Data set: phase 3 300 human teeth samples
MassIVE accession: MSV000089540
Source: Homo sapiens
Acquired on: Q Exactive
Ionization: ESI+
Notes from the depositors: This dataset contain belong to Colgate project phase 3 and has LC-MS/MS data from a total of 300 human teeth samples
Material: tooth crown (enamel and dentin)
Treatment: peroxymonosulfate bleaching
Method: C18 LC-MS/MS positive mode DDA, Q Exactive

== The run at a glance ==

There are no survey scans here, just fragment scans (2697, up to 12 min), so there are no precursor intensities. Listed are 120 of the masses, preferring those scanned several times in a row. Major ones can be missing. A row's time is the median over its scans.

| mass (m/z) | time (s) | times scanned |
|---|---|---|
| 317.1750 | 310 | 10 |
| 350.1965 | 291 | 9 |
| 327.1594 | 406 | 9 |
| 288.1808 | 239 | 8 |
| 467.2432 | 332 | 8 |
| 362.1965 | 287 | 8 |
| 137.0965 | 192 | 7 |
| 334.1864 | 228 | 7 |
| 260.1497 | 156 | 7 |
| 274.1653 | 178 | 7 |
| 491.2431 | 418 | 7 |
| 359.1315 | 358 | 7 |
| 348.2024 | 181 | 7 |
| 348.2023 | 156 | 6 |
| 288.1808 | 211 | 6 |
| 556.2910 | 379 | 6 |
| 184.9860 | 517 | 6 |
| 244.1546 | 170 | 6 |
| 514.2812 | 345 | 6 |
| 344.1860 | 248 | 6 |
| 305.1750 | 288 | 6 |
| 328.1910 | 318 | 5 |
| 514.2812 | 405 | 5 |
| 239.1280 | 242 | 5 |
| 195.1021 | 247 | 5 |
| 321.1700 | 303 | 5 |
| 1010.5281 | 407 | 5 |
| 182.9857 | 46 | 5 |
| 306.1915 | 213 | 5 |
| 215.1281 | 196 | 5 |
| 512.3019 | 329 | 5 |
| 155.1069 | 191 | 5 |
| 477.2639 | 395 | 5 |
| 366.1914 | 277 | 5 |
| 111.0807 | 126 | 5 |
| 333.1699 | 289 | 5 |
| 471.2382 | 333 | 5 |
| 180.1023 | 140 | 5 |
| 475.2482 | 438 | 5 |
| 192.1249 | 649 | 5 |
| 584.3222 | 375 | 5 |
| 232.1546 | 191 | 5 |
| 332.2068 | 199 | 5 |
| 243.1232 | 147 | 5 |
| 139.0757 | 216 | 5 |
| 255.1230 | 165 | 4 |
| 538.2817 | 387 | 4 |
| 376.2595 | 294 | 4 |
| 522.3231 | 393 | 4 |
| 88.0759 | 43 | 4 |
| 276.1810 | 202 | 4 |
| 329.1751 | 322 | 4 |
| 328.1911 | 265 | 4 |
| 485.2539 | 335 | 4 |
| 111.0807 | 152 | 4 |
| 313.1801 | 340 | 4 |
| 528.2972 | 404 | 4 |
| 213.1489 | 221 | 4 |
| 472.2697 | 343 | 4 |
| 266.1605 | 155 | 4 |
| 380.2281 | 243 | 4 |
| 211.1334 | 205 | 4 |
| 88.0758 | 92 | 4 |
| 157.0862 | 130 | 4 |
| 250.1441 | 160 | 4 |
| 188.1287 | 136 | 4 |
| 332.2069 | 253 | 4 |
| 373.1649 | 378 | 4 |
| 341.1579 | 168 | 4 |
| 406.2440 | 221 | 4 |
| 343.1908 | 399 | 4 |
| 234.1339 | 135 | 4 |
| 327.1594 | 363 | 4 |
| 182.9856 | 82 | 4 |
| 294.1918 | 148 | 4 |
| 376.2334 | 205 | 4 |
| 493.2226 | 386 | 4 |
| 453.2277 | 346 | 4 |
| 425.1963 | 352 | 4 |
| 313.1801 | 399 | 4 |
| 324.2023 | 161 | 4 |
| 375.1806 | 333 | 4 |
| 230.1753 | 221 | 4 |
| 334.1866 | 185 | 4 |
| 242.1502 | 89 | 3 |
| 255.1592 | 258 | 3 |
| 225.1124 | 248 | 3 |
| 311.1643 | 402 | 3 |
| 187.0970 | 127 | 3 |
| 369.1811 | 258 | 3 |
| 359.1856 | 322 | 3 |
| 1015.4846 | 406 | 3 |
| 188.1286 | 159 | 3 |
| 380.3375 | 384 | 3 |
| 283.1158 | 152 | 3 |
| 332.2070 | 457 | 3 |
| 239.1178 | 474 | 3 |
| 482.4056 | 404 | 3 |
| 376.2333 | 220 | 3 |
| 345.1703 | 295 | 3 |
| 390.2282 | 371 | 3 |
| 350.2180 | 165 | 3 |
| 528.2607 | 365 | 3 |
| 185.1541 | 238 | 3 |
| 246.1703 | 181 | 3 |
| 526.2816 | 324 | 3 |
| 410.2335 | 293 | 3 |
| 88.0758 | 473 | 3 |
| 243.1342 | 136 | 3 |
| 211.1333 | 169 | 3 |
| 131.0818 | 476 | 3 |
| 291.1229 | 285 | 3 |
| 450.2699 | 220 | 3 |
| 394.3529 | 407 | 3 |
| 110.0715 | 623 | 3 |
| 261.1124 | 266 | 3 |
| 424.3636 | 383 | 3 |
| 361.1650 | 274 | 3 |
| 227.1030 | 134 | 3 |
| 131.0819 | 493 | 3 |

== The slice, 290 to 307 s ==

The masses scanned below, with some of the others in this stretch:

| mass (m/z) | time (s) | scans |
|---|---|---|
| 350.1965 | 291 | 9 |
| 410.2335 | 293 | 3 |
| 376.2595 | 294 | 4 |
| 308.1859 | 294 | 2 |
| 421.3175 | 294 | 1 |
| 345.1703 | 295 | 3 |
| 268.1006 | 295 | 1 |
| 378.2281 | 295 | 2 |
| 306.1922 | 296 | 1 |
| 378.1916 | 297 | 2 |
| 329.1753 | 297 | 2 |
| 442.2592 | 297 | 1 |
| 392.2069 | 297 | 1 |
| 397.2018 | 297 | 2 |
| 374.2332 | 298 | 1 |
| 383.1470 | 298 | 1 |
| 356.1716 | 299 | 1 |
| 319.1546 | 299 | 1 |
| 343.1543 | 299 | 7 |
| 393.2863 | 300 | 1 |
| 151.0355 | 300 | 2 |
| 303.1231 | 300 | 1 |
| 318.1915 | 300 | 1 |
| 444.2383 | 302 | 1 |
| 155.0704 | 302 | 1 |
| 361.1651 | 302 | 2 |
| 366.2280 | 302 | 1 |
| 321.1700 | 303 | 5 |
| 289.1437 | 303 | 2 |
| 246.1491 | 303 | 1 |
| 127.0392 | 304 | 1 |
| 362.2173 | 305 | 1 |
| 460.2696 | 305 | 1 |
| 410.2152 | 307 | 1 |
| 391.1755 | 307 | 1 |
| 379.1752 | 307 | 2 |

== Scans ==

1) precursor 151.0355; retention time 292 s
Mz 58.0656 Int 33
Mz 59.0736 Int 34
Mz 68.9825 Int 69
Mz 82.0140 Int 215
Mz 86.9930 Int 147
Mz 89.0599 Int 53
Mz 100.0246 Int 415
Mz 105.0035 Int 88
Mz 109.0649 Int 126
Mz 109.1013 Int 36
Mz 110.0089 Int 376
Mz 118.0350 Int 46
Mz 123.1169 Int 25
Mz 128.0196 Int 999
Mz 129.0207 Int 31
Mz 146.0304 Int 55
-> Likely magnesium adduct ion: MgC5H7N2O2+. (p = 0.79)

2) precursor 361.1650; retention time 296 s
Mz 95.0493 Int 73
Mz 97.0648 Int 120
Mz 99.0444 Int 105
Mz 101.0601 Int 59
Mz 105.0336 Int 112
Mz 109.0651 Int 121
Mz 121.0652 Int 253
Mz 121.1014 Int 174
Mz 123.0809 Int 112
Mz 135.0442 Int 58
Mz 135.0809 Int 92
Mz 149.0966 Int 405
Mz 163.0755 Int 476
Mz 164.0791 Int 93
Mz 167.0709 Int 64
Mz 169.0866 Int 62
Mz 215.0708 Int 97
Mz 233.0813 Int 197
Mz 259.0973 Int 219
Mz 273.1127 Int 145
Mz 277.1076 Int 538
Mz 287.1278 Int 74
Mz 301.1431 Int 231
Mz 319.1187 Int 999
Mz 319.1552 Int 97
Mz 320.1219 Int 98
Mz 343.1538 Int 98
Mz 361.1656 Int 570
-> Composition C20H25O6+; not identified further. (p = 1.00).
Peaks:
- m/z 361.1656 C20H25O6+ (precursor)
- m/z 343.1538 C20H23O5+ (loss of H2O)
- m/z 319.1552 C18H23O5+ (loss of C2H2O)
- m/z 319.1187 C17H19O6+ (loss of C3H6)
- m/z 301.1431 C18H21O4+ (loss of C2H4O2)
- m/z 287.1278 C17H19O4+ (loss of C3H6O2)
- m/z 277.1076 C15H17O5+ (loss of C5H8O)
- m/z 273.1127 C16H17O4+ (loss of C4H8O2)
- m/z 259.0973 C15H15O4+
- m/z 233.0813 C13H13O4+
- m/z 215.0708 C13H11O3+
- m/z 169.0866 C9H13O3+
- m/z 167.0709 C9H11O3+
- m/z 163.0755 C10H11O2+
- m/z 149.0966 C10H13O+
- m/z 135.0809 C9H11O+
- m/z 135.0442 C8H7O2+
- m/z 121.1014 C9H13+
- m/z 121.0652 C8H9O+
- m/z 109.0651 C7H9O+
- m/z 105.0336 C7H5O+
- m/z 101.0601 C5H9O2+
- m/z 99.0444 C5H7O2+
- m/z 97.0648 C6H9O+
- m/z 95.0493 C6H7O+

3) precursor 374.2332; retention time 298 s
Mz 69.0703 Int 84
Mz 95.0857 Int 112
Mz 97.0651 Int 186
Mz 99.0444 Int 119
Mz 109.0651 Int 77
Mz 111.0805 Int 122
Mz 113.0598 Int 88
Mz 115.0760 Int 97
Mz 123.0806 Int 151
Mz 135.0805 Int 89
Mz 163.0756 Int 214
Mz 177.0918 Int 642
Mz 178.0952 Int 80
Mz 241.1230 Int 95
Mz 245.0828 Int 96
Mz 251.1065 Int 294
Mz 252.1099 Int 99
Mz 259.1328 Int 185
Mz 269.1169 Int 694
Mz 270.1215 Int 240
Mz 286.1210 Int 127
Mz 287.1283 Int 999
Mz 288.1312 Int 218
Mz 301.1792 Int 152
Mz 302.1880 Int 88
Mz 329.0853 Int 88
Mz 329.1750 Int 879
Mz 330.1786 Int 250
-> Best ion formula, uncertain: C22H32NO4+. Another ion of the same compound would help confirm this. (p = 0.67).
Peaks:
- m/z 329.1750 C20H25O4+ (loss of C2H7N)
- m/z 287.1283 C17H19O4+ (loss of C5H13N)
- m/z 286.1210 C17H18O4+•
- m/z 259.1328 C16H19O3+
- m/z 241.1230 C16H17O2+
- m/z 177.0918 C11H13O2+
- m/z 163.0756 C10H11O2+
- m/z 135.0805 C9H11O+
- m/z 115.0760 C6H11O2+
- m/z 113.0598 C6H9O2+
- m/z 111.0805 C7H11O+
- m/z 109.0651 C7H9O+
- m/z 99.0444 C5H7O2+
- m/z 97.0651 C6H9O+
- m/z 95.0857 C7H11+
- m/z 69.0703 C5H9+

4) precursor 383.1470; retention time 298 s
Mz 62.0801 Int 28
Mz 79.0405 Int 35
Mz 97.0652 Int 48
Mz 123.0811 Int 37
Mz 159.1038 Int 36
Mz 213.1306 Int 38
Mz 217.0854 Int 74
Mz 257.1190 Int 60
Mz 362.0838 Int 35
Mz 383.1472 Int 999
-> Best ion formula, uncertain: C20H24NaO6+.

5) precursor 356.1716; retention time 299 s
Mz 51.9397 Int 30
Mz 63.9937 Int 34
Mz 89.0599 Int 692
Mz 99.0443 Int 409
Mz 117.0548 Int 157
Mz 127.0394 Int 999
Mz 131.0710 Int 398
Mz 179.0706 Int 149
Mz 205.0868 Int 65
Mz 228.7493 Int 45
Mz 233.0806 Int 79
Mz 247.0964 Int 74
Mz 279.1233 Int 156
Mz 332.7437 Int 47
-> Ranked ion formulas (unconfirmed): C17H26NO7+ 0.72. If C17H26NO7+: fragment formulas: 279.1233 C15H19O5+, 247.0964 C14H15O4+, 205.0868 C12H13O3+, 179.0706 C10H11O3+, 131.0710 C6H11O3+, 127.0394 C6H7O3+, 117.0548 C5H9O3+, 99.0443 C5H7O2+, 89.0599 C4H9O2+.

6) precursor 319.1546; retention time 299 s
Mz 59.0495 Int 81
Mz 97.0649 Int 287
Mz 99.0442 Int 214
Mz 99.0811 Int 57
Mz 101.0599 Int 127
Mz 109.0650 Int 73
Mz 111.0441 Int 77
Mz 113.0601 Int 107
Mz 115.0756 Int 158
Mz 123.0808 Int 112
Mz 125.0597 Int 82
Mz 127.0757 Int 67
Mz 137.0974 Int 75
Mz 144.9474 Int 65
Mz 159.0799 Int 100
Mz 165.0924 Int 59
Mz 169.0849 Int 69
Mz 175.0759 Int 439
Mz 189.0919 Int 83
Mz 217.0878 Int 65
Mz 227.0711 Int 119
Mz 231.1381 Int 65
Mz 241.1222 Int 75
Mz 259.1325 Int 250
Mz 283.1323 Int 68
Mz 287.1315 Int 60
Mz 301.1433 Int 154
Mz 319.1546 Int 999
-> Composition C18H23O5+; not identified further. (p = 0.99).
Peaks:
- m/z 319.1546 C18H23O5+ (precursor)
- m/z 301.1433 C18H21O4+ (loss of H2O)
- m/z 259.1325 C16H19O3+ (loss of C2H4O2)
- m/z 241.1222 C16H17O2+ (loss of C2H6O3)
- m/z 231.1381 C15H19O2+ (loss of C3H4O3)
- m/z 189.0919 C12H13O2+
- m/z 175.0759 C11H11O2+
- m/z 165.0924 C10H13O2+
- m/z 137.0974 C9H13O+
- m/z 127.0757 C7H11O2+
- m/z 125.0597 C7H9O2+
- m/z 115.0756 C6H11O2+
- m/z 113.0601 C6H9O2+
- m/z 111.0441 C6H7O2+
- m/z 109.0650 C7H9O+
- m/z 101.0599 C5H9O2+
- m/z 99.0811 C6H11O+
- m/z 99.0442 C5H7O2+
- m/z 97.0649 C6H9O+
- m/z 59.0495 C3H7O+
Candidates for C18H22O5 [M+H]+, with the chance of each:
- COc1cccc(C2C(C(C)=O)C(=O)CC(C)(O)C2C(C)=O)c1 0.29
- COc1ccc(C2C(C(C)=O)=C(O)CC(C)(O)C2C(C)=O)cc1 0.04
- something else 0.67

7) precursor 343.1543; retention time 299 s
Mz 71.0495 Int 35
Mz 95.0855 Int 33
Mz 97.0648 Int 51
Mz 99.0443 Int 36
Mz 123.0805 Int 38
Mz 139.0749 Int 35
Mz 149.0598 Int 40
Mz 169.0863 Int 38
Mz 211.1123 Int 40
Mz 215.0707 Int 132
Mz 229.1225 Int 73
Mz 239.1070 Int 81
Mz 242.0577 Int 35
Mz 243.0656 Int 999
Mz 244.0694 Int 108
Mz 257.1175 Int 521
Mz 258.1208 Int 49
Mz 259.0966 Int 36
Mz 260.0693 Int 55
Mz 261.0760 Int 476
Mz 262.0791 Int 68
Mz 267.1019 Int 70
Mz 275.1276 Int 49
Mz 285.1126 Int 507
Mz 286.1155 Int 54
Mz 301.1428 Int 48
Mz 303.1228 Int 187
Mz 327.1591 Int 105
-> Best ion formula, uncertain: C20H23O5+. (p = 0.65).
Peaks:
- m/z 303.1228 C17H19O5+ (loss of C3H4)
- m/z 285.1126 C17H17O4+ (loss of C3H6O)
- m/z 275.1276 C16H19O4+ (loss of C4H4O)
- m/z 267.1019 C17H15O3+ (loss of C3H8O2)
- m/z 261.0760 C14H13O5+ (loss of C6H10)
- m/z 257.1175 C16H17O3+ (loss of C4H6O2)
- m/z 243.0656 C14H11O4+
- m/z 239.1070 C16H15O2+
- m/z 229.1225 C15H17O2+
- m/z 215.0707 C13H11O3+
- m/z 211.1123 C15H15O+
- m/z 97.0648 C6H9O+

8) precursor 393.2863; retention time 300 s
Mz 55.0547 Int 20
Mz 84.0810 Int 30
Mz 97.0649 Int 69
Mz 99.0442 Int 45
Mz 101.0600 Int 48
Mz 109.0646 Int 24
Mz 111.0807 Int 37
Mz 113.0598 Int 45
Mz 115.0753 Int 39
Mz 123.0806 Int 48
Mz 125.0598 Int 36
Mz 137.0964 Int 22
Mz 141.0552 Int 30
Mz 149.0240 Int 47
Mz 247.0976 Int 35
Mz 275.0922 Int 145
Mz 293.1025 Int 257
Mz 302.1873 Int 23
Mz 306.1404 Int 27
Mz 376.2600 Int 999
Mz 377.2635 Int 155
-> Best ion formula, uncertain: C21H37N4O3+. (p = 0.79).
Peaks:
- m/z 376.2600 C21H34N3O3+ (loss of NH3)
- m/z 149.0240 C8H5O3+
- m/z 113.0598 C6H9O2+
- m/z 101.0600 C5H9O2+
- m/z 99.0442 C5H7O2+
- m/z 97.0649 C6H9O+

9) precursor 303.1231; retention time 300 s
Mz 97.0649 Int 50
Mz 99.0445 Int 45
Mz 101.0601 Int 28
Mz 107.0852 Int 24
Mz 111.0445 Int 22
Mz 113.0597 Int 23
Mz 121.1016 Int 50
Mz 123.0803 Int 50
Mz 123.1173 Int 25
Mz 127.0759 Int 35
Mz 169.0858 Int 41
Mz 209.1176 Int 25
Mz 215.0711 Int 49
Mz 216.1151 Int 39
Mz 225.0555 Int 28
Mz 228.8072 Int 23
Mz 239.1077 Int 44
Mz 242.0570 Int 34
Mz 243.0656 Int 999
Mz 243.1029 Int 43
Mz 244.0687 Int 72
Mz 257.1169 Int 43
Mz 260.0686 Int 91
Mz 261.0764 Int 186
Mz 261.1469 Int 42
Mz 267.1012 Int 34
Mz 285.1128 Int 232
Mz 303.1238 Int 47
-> Composition C17H19O5+; not identified further. (p = 1.00).
Peaks:
- m/z 303.1238 C17H19O5+ (precursor)
- m/z 285.1128 C17H17O4+ (loss of H2O)
- m/z 261.0764 C14H13O5+ (loss of C3H6)
- m/z 257.1169 C16H17O3+ (loss of CH2O2)
- m/z 243.1029 C15H15O3+ (loss of C2H4O2)
- m/z 243.0656 C14H11O4+ (loss of C3H8O)
- m/z 239.1077 C16H15O2+ (loss of CH2O2 + H2O)
- m/z 215.0711 C13H11O3+ (loss of C4H8O2)
- m/z 169.0858 C9H13O3+
- m/z 121.1016 C9H13+
- m/z 99.0445 C5H7O2+
- m/z 97.0649 C6H9O+

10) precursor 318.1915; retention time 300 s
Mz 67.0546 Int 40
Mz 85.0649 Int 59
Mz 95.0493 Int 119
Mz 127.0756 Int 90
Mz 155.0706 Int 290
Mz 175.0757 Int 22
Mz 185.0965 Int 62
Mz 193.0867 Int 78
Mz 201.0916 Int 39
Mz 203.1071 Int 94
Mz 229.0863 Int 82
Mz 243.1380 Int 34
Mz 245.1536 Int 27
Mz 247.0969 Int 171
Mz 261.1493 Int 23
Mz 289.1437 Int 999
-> Composition C15H28NO6+; not identified further. A better scan would help confirm this. Much of the strong signal is not assigned to this ion.

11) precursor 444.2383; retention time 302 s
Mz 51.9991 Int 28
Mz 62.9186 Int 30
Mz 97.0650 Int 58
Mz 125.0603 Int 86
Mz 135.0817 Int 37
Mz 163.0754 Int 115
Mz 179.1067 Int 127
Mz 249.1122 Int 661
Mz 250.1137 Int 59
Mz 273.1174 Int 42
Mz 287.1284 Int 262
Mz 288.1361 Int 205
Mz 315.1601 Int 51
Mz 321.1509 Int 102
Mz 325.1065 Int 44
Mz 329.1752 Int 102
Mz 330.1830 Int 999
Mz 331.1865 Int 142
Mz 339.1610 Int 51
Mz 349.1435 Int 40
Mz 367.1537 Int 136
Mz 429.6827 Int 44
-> C25H34NO6+; most likely C25H30O6 as [M+NH4]+. No structure assigned. A better scan would help confirm this. (p = 0.73).
Peaks:
- m/z 367.1537 C22H23O5+
- m/z 349.1435 C22H21O4+
- m/z 339.1610 C21H23O4+
- m/z 330.1830 C20H26O4+•
- m/z 329.1752 C20H25O4+
- m/z 315.1601 C19H23O4+
- m/z 288.1361 C17H20O4+•
- m/z 287.1284 C17H19O4+
- m/z 249.1122 C14H17O4+
- m/z 179.1067 C11H15O2+
- m/z 163.0754 C10H11O2+
- m/z 125.0603 C7H9O2+
- m/z 97.0650 C6H9O+

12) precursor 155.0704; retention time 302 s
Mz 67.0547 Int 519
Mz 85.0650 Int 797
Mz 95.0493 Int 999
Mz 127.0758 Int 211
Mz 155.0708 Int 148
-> C8H11O3+; most likely C8H10O3 as [M+H]+. No structure assigned. (p = 0.73).
Peaks:
- m/z 155.0708 C8H11O3+ (precursor)
- m/z 127.0758 C7H11O2+ (loss of CO)
- m/z 95.0493 C6H7O+ (loss of C2H4O2)
- m/z 85.0650 C5H9O+ (loss of C3H2O2)
- m/z 67.0547 C5H7+ (loss of C3H4O3)

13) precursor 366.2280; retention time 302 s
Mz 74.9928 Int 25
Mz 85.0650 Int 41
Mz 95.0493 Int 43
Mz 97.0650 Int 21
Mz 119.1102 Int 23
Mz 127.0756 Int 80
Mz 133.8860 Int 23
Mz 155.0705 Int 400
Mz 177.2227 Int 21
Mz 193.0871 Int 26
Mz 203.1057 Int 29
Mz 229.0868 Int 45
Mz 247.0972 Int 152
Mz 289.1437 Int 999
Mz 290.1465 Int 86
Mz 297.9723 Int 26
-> C20H32NO5+; most likely C20H28O5 as [M+NH4]+. No structure assigned. (p = 0.71).
Peaks:
- m/z 289.1437 C17H21O4+
- m/z 155.0705 C8H11O3+
- m/z 127.0756 C7H11O2+
- m/z 95.0493 C6H7O+
- m/z 85.0650 C5H9O+

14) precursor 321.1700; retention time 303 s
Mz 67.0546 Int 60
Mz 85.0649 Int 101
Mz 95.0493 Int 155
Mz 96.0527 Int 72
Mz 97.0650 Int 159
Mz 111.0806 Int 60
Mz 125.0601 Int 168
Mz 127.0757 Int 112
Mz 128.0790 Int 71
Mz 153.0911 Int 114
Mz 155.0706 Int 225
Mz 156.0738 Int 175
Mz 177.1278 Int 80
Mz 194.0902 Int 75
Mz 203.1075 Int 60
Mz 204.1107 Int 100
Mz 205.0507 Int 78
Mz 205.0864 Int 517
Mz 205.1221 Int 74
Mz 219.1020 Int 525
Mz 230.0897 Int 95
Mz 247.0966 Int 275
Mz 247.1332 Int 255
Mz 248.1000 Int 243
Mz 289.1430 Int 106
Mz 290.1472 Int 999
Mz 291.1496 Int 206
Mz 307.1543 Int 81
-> C18H25O5+; most likely C18H24O5 as [M+H]+. No structure assigned. A better scan would help confirm this. (p = 0.90).
Peaks:
- m/z 307.1543 C17H23O5+ (loss of CH2)
- m/z 289.1430 C17H21O4+ (loss of CH4O)
- m/z 247.1332 C15H19O3+ (loss of C3H6O2)
- m/z 247.0966 C14H15O4+ (loss of C4H10O)
- m/z 219.1020 C13H15O3+
- m/z 205.1221 C13H17O2+
- m/z 205.0864 C12H13O3+
- m/z 205.0507 C11H9O4+
- m/z 203.1075 C13H15O2+
- m/z 177.1278 C12H17O+
- m/z 155.0706 C8H11O3+
- m/z 153.0911 C9H13O2+
- m/z 127.0757 C7H11O2+
- m/z 125.0601 C7H9O2+
- m/z 111.0806 C7H11O+
- m/z 97.0650 C6H9O+
- m/z 95.0493 C6H7O+
- m/z 85.0649 C5H9O+
- m/z 67.0546 C5H7+

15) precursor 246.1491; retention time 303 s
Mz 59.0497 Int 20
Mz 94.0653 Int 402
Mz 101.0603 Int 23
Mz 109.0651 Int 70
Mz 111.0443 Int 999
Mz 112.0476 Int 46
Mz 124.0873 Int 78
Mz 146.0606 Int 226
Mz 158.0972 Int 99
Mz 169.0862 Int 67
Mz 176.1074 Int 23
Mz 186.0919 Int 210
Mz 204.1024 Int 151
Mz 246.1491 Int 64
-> C15H20NO2+; most likely C15H19NO2 as [M+H]+. No structure assigned. (p = 0.81).
Peaks:
- m/z 246.1491 C15H20NO2+ (precursor)
- m/z 204.1024 C12H14NO2+ (loss of C3H6)
- m/z 186.0919 C12H12NO+ (loss of C3H8O)
- m/z 158.0972 C11H12N+ (loss of C4H8O2)
- m/z 146.0606 C9H8NO+
- m/z 111.0443 C6H7O2+
- m/z 109.0651 C7H9O+
- m/z 94.0653 C6H8N+

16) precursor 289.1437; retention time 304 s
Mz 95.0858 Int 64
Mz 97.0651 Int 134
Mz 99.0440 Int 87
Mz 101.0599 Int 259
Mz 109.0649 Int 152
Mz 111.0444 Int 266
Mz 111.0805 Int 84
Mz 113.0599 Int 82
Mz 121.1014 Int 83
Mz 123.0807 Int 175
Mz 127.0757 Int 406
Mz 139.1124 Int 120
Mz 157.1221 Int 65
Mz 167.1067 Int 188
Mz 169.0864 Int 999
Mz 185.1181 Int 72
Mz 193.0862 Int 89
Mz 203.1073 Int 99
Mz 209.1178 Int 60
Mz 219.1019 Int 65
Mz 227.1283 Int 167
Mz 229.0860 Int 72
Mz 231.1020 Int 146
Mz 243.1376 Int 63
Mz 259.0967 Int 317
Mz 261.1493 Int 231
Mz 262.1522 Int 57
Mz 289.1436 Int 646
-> Composition C17H21O4+; not identified further. (p = 0.99).
Peaks:
- m/z 289.1436 C17H21O4+ (precursor)
- m/z 261.1493 C16H21O3+ (loss of CO)
- m/z 259.0967 C15H15O4+ (loss of C2H6)
- m/z 243.1376 C16H19O2+ (loss of CH2O2)
- m/z 231.1020 C14H15O3+ (loss of C3H6O)
- m/z 229.0860 C14H13O3+ (loss of C3H8O)
- m/z 219.1019 C13H15O3+ (loss of C4H6O)
- m/z 209.1178 C12H17O3+ (loss of C5H4O)
- m/z 203.1073 C13H15O2+ (loss of C4H6O2)
- m/z 193.0862 C11H13O3+ (loss of C6H8O)
- m/z 185.1181 C10H17O3+
- m/z 169.0864 C9H13O3+
- m/z 167.1067 C10H15O2+
- m/z 157.1221 C9H17O2+
- m/z 139.1124 C9H15O+
- m/z 127.0757 C7H11O2+
- m/z 121.1014 C9H13+
- m/z 113.0599 C6H9O2+
- m/z 111.0805 C7H11O+
- m/z 111.0444 C6H7O2+
- m/z 109.0649 C7H9O+
- m/z 101.0599 C5H9O2+
- m/z 99.0440 C5H7O2+
- m/z 97.0651 C6H9O+
- m/z 95.0858 C7H11+

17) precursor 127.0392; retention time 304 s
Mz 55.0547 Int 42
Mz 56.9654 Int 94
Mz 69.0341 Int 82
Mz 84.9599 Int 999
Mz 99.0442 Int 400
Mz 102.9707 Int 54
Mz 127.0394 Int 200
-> Best ion formula, uncertain: C6H7O3+. Possibly formed in the source. Much of the strong signal is not assigned to this ion.

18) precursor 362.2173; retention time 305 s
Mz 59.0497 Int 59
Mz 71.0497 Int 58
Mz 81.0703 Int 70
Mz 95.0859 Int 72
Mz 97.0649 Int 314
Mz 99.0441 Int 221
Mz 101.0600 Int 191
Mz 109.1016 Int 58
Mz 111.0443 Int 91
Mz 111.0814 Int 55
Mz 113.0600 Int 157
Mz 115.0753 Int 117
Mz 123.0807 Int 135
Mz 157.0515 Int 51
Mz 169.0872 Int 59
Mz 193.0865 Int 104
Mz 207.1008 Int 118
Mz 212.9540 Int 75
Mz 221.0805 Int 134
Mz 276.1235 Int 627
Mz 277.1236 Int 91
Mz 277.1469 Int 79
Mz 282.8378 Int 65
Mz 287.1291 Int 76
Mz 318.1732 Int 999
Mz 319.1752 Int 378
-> Best ion formula, uncertain: C17H32NO7+. A better scan would help confirm this. Much of the strong signal is not assigned to this ion.

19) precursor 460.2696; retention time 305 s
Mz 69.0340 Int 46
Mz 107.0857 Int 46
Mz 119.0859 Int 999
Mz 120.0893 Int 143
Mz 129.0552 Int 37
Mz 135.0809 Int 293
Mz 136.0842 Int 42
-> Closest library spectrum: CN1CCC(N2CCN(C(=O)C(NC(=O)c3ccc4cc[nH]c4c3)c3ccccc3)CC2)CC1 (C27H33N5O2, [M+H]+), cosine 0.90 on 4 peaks; too weak to name it. Fragments with one fitting formula: 135.0809 C9H11O+, 119.0859 C9H11+.

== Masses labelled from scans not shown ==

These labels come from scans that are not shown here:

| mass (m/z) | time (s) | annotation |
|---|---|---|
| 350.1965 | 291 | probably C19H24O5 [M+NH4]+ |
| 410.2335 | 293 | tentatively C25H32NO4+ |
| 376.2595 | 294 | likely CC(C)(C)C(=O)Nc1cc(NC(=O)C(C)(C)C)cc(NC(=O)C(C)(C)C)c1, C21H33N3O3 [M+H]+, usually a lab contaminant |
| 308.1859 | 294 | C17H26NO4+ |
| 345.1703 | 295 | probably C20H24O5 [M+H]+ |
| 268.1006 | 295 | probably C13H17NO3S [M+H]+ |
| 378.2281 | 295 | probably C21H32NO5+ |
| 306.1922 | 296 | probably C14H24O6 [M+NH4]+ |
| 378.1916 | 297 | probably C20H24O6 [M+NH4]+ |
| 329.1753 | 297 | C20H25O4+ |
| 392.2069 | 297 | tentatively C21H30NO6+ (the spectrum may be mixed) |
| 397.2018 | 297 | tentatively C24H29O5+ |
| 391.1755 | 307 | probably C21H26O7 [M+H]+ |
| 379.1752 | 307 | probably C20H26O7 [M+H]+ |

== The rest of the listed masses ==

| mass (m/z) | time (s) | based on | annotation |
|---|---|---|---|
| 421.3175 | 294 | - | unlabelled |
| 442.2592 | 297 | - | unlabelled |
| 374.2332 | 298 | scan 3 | tentatively C22H32NO4+ |
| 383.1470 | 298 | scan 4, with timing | probably [M+Na]+ of the molecule that gives 378.1916 (C20H24O6) |
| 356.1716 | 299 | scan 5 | unlabelled |
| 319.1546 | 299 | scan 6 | C18H23O5+ |
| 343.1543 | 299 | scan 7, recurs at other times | tentatively C20H23O5+ (perhaps background, or a peak's tail) |
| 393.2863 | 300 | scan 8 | tentatively C21H37N4O3+ |
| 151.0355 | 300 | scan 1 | probably a magnesium adduct ion |
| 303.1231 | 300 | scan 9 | C17H19O5+ |
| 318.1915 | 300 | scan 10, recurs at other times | probably C15H28NO6+ (the spectrum may be mixed) (perhaps background, or a peak's tail) |
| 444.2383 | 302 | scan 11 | probably C25H30O6 [M+NH4]+ |
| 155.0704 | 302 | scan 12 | probably C8H10O3 [M+H]+ |
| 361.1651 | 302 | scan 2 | C20H25O6+ |
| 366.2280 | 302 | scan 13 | probably C20H28O5 [M+NH4]+ |
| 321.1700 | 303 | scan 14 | probably C18H24O5 [M+H]+ |
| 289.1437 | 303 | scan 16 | C17H21O4+ |
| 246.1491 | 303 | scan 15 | probably C15H19NO2 [M+H]+ |
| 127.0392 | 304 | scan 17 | tentatively C6H7O3+ (the spectrum may be mixed) |
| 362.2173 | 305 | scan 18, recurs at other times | tentatively C17H32NO7+ (the spectrum may be mixed) (perhaps background, or a peak's tail) |
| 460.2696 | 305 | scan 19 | unlabelled |
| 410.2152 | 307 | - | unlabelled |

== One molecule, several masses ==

- At 297 s, 2 masses probably come from one molecule, C20H24O6: 378.1916 [M+NH4]+ and 383.1470 [M+Na]+.